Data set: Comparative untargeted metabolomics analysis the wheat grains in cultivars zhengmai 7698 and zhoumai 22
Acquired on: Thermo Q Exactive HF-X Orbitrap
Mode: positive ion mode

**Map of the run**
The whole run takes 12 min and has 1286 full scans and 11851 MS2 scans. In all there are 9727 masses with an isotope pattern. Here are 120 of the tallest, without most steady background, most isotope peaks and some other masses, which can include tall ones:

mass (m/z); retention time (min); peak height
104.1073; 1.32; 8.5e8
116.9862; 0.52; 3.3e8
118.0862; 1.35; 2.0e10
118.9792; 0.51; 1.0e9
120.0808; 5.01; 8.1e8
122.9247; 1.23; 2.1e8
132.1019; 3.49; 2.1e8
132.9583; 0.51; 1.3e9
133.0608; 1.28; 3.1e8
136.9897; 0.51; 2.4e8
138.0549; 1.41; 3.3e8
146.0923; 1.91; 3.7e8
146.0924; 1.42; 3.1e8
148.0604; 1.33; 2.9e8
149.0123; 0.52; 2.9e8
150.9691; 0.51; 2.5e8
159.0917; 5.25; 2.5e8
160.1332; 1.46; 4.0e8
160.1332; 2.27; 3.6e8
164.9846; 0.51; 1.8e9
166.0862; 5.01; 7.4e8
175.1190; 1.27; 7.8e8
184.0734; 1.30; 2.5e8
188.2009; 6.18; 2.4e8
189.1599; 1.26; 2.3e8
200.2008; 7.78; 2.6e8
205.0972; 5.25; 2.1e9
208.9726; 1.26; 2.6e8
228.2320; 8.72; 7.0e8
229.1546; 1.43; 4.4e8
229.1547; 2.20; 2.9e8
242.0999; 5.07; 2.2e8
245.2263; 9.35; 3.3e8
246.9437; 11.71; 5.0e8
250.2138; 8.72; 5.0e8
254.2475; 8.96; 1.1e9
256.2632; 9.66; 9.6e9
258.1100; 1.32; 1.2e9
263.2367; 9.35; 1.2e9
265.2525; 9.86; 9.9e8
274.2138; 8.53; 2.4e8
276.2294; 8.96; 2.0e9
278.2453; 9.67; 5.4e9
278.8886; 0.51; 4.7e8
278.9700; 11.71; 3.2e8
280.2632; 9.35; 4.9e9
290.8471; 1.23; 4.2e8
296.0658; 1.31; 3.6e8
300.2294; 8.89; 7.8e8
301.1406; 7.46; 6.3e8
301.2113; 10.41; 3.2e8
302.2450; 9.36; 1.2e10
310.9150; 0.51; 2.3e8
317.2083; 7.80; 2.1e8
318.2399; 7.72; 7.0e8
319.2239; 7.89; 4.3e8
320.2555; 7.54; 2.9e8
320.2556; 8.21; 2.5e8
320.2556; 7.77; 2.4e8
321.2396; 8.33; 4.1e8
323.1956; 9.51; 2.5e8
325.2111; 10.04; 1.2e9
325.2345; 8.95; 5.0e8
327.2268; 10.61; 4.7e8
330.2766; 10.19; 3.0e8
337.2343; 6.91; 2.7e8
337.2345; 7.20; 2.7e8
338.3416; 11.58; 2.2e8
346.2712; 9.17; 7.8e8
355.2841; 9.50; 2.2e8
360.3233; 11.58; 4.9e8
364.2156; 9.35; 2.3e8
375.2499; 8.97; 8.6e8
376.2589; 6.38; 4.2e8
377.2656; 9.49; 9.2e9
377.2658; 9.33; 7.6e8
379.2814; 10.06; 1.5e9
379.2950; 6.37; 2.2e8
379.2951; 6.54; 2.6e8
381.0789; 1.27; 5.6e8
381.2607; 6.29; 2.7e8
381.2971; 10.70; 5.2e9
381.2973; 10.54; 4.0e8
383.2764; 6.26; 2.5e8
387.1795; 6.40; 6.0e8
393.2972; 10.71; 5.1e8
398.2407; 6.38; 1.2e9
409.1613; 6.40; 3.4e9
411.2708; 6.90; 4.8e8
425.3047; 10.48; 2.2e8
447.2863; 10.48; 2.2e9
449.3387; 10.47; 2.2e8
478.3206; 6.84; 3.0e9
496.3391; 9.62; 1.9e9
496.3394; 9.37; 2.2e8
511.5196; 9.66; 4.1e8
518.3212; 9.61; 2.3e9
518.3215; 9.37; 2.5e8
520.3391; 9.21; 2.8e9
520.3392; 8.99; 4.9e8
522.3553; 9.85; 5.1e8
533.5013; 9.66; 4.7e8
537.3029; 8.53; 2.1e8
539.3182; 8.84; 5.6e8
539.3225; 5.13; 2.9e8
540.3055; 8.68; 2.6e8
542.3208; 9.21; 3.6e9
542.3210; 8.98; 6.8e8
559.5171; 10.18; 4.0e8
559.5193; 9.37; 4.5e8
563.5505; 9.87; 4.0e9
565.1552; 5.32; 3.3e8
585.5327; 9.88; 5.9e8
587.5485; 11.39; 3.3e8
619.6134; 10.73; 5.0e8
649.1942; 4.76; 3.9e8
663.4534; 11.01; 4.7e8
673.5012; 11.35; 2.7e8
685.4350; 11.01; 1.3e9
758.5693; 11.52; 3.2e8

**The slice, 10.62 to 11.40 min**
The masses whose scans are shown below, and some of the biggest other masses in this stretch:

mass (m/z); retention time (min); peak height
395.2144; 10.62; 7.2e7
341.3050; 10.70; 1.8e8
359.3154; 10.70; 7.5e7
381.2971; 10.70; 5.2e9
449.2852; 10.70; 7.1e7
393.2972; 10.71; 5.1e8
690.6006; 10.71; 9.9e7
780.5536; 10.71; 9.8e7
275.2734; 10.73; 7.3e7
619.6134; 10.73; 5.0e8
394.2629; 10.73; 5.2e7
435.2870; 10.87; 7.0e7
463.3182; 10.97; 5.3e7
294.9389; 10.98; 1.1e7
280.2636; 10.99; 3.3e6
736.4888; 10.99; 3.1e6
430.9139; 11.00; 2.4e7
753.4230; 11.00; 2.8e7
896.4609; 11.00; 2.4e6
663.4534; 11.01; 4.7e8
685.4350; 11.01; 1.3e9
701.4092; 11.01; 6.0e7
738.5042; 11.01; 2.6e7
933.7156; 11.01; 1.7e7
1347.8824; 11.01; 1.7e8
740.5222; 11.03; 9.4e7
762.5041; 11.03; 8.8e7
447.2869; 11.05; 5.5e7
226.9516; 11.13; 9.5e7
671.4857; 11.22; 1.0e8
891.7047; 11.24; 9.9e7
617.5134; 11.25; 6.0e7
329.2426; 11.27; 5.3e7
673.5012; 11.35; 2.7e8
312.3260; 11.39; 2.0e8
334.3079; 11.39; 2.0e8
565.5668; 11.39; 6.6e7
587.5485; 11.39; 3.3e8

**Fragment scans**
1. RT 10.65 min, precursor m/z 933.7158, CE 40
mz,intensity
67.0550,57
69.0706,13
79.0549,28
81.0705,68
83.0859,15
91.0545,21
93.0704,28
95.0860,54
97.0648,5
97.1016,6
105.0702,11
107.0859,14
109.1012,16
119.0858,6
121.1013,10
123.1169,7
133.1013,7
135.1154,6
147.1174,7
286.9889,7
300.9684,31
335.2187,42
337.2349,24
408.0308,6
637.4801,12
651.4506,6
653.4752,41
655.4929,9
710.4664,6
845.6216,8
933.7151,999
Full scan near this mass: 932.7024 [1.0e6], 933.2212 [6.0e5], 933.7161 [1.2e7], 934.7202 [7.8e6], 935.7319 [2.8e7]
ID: Best ion formula, uncertain: C57H98NaO8+.
Fragment ions: 67.0550 = C5H7+; 69.0706 = C5H9+; 79.0549 = C6H7+; 81.0705 = C6H9+; 83.0859 = C6H11+; 91.0545 = C7H7+; 93.0704 = C7H9+; 95.0860 = C7H11+; 97.0648 = C6H9O+; 97.1016 = C7H13+; 105.0702 = C8H9+; 107.0859 = C8H11+; 109.1012 = C8H13+; 119.0858 = C9H11+; 121.1013 = C9H13+; 123.1169 = C9H15+; 133.1013 = C10H13+; 147.1174 = C11H15+; 337.2349 = C18H34NaO4+; 637.4801 = C39H66NaO5+; 653.4752 = C39H66NaO6+; 933.7151 = C57H98NaO8+ precursor

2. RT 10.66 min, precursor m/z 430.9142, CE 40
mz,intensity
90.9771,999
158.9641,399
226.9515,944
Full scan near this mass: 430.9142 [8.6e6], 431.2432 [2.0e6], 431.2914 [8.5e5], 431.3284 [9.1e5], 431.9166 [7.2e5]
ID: Reads as salt cluster ion.

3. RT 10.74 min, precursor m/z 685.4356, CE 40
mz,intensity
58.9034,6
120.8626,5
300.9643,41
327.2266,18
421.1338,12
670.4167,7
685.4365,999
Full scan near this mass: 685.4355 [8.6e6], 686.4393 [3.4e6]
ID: Composition C42H63NaO4P+; not identified further. Another ion of the same compound would help confirm this.

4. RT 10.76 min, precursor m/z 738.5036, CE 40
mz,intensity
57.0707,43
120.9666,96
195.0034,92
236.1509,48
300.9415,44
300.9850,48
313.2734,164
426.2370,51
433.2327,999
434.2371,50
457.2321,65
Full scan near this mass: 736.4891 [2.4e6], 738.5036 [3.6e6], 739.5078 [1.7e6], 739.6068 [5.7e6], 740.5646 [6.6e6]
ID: Likely LNAPE 16:0/N-18:2, CCCCCC=CCC=CCCCCCCCC(=O)NCCOP(=O)(O)OCC(O)COC(=O)CCCCCCCCCCCCCCC or a close isomer (C39H74NO8P, [M+Na]+).
Fragment ions: 57.0707 = C4H9+; 195.0034 = C3H9NaO6P+; 313.2734 = C19H37O3+; 433.2327 = C19H39NaO7P+; 457.2321 = C21H39NaO7P+

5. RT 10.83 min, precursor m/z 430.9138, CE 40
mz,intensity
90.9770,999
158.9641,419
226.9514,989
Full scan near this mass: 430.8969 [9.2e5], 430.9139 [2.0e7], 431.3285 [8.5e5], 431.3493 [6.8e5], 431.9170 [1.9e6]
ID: Reads as salt cluster ion.

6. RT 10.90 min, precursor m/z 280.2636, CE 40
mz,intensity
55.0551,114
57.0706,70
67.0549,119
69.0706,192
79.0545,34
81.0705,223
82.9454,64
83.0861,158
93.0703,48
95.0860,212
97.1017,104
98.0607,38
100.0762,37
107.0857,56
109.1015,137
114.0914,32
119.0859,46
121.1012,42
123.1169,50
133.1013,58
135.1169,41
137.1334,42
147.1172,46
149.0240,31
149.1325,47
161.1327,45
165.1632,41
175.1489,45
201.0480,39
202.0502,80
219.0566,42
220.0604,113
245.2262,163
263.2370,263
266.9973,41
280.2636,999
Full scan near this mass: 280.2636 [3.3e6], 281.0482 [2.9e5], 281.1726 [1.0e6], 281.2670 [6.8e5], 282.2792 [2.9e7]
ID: Composition C18H34NO+; not identified further. Likely class: Fatty Acyls.
Fragment ions: 55.0551 = C4H7+; 57.0706 = C4H9+; 67.0549 = C5H7+; 69.0706 = C5H9+; 79.0545 = C6H7+; 81.0705 = C6H9+; 83.0861 = C6H11+; 93.0703 = C7H9+; 95.0860 = C7H11+; 97.1017 = C7H13+; 98.0607 = C5H8NO+; 100.0762 = C5H10NO+; 107.0857 = C8H11+; 109.1015 = C8H13+; 114.0914 = C6H12NO+; 119.0859 = C9H11+; 121.1012 = C9H13+; 123.1169 = C9H15+; 133.1013 = C10H13+; 135.1169 = C10H15+; 137.1334 = C10H17+; 147.1172 = C11H15+; 149.1325 = C11H17+; 245.2262 = C18H29+; 263.2370 = C18H31O+; 280.2636 = C18H34NO+ precursor

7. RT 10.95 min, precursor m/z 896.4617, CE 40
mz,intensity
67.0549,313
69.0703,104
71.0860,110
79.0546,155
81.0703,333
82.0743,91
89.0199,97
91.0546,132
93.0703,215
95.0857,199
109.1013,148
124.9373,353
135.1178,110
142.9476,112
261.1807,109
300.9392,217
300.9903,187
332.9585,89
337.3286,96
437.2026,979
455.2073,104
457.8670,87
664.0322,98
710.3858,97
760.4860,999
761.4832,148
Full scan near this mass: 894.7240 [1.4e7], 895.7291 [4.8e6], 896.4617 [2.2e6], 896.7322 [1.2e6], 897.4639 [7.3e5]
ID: Low-mass fragments fit 135.1178 C10H15+, 109.1013 C8H13+, 95.0857 C7H11+, 93.0703 C7H9+, 91.0546 C7H7+, 81.0703 C6H9+, 79.0546 C6H7+, 71.0860 C5H11+, 69.0703 C5H9+, 67.0549 C5H7+. No confident formula. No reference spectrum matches. The spectrum may be mixed.

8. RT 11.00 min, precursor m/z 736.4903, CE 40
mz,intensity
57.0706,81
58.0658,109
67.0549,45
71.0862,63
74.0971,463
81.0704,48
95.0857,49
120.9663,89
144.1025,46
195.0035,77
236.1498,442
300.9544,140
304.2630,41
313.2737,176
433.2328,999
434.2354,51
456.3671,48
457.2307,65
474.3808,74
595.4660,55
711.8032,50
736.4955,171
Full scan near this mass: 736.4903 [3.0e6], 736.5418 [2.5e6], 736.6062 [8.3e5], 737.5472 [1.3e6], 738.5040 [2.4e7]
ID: Best ion formula, uncertain: C41H71NO8P+. This spectrum alone may not be enough to confirm it. The spectrum may be mixed.
Fragment ions: 57.0706 = C4H9+; 58.0658 = C3H8N+; 67.0549 = C5H7+; 71.0862 = C5H11+; 74.0971 = C4H12N+; 81.0704 = C6H9+; 95.0857 = C7H11+; 144.1025 = C7H14NO2+; 236.1498 = C10H22NO5+; 313.2737 = C19H37O3+; 736.4955 = C41H71NO8P+ precursor

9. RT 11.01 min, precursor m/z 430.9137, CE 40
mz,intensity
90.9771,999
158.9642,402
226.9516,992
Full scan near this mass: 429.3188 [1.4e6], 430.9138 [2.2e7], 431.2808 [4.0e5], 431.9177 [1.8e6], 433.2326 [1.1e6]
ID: Reads as salt cluster ion.

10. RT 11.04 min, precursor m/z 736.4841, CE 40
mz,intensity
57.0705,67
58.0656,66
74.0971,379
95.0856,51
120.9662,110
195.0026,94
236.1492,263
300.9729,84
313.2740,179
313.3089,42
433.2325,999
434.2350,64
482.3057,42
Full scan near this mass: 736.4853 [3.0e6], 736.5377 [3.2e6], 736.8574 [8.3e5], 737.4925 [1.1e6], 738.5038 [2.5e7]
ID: Low-mass fragments fit 95.0856 C7H11+, 74.0971 C4H12N+, 58.0656 C3H8N+, 57.0705 C4H9+. No confident formula. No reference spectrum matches. The spectrum may be mixed.

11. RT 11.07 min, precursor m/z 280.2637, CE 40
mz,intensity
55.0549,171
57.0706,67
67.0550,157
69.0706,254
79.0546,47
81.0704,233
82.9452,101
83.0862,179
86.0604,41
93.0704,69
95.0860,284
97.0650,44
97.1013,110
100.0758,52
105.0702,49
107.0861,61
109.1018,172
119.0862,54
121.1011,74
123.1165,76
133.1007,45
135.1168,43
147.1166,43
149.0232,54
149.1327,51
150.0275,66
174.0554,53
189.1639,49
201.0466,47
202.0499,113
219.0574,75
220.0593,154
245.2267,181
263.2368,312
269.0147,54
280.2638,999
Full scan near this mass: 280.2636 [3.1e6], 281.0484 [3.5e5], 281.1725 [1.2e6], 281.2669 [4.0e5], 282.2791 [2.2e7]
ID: Composition C18H34NO+; not identified further.
Fragment ions: 55.0549 = C4H7+; 57.0706 = C4H9+; 67.0550 = C5H7+; 69.0706 = C5H9+; 79.0546 = C6H7+; 81.0704 = C6H9+; 83.0862 = C6H11+; 86.0604 = C4H8NO+; 93.0704 = C7H9+; 95.0860 = C7H11+; 97.0650 = C6H9O+; 97.1013 = C7H13+; 100.0758 = C5H10NO+; 105.0702 = C8H9+; 107.0861 = C8H11+; 109.1018 = C8H13+; 119.0862 = C9H11+; 121.1011 = C9H13+; 123.1165 = C9H15+; 133.1007 = C10H13+; 135.1168 = C10H15+; 147.1166 = C11H15+; 149.1327 = C11H17+; 245.2267 = C18H29+; 263.2368 = C18H31O+; 280.2638 = C18H34NO+ precursor

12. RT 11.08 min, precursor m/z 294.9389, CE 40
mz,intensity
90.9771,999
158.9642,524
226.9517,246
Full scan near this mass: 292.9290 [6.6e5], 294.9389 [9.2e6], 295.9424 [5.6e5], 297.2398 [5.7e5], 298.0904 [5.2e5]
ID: Reads as salt cluster ion.

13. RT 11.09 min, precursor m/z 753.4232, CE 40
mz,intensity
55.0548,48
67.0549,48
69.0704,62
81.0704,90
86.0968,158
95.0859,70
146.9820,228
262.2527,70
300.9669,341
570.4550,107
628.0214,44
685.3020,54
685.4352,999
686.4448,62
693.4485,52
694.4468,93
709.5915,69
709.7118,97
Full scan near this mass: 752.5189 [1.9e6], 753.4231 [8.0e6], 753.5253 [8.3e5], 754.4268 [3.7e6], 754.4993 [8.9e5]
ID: Low-mass fragments fit 95.0859 C7H11+, 86.0968 C5H12N+, 81.0704 C6H9+, 69.0704 C5H9+. Possible markers: 86.0968 (leucine or isoleucine immonium). No confident formula. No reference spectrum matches.

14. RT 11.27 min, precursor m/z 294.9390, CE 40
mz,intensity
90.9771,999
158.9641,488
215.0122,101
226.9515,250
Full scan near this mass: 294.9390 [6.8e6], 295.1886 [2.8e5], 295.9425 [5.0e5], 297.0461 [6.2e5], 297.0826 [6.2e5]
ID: Reads as salt cluster ion.

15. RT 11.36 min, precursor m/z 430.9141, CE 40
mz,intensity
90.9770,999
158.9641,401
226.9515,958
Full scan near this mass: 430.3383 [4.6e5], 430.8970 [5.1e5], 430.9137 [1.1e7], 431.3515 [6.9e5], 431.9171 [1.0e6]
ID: Reads as salt cluster ion.

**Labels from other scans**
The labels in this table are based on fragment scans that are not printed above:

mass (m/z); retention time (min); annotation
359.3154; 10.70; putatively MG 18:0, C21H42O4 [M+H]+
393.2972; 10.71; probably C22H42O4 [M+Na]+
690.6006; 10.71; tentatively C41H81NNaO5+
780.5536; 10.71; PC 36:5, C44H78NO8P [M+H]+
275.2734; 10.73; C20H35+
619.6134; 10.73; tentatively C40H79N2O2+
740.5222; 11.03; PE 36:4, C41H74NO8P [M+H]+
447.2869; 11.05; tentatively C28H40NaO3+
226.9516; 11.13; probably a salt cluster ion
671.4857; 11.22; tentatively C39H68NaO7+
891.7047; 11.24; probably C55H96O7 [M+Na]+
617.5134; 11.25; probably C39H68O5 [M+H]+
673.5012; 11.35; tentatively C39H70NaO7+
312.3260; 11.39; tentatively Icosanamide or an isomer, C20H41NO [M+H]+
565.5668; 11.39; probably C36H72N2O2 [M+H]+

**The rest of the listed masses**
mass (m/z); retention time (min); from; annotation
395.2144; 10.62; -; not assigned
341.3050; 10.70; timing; probably [M+H-H2O]+ of the molecule that gives 359.3154 (putatively MG 18:0)
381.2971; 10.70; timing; probably [M+Na]+ of the molecule that gives 359.3154 (putatively MG 18:0)
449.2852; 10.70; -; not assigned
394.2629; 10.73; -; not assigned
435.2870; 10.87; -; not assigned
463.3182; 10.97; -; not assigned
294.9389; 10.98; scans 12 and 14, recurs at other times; probably a salt cluster ion (perhaps background, or a peak's tail)
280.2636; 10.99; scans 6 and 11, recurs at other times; C18H34NO+ (perhaps background, or a peak's tail)
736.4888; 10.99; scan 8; tentatively C41H71NO8P+ (the spectrum may be mixed)
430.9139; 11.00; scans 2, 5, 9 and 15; probably a salt cluster ion
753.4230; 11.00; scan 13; not assigned
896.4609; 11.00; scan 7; not assigned
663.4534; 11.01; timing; probably [M+H]+ of the molecule that gives 685.4350 (C42H63O4P)
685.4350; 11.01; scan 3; probably C42H63NaO4P+, which with 663.4534, 701.4092 and 1347.8824 fits [M+Na]+ of C42H63O4P
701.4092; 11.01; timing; probably [M+K]+ of the molecule that gives 685.4350 (C42H63O4P)
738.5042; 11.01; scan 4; likely LNAPE 16:0/N-18:2 or an isomer, C39H74NO8P [M+Na]+
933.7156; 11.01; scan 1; tentatively C57H98NaO8+
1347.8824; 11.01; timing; probably [2M+Na]+ of the molecule that gives 685.4350 (C42H63O4P)
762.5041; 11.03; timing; probably [M+Na]+ of the molecule that gives 740.5222 (PE 36:4)
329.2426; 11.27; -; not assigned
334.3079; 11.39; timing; probably [M+Na]+ of the molecule that gives 312.3260 (tentatively Icosanamide or an isomer)
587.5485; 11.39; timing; probably [M+Na]+ of the molecule that gives 565.5668 (C36H72N2O2)

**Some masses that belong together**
- At 10.70 min, 3 masses probably come from one molecule, putatively MG 18:0 (C21H42O4): 359.3154 [M+H]+, 381.2971 [M+Na]+ and 341.3050 [M+H-H2O]+.
- At 11.01 min, 4 masses probably come from one molecule, C42H63O4P: 685.4350 [M+Na]+, 663.4534 [M+H]+, 701.4092 [M+K]+ and 1347.8824 [2M+Na]+.
- At 11.03 min, 2 masses probably come from one molecule, PE 36:4 (C41H74NO8P): 740.5222 [M+H]+ and 762.5041 [M+Na]+.
- At 11.39 min, 2 masses probably come from one molecule, tentatively Icosanamide or an isomer (C20H41NO): 312.3260 [M+H]+ and 334.3079 [M+Na]+.
- At 11.39 min, 2 masses probably come from one molecule, C36H72N2O2: 565.5668 [M+H]+ and 587.5485 [M+Na]+.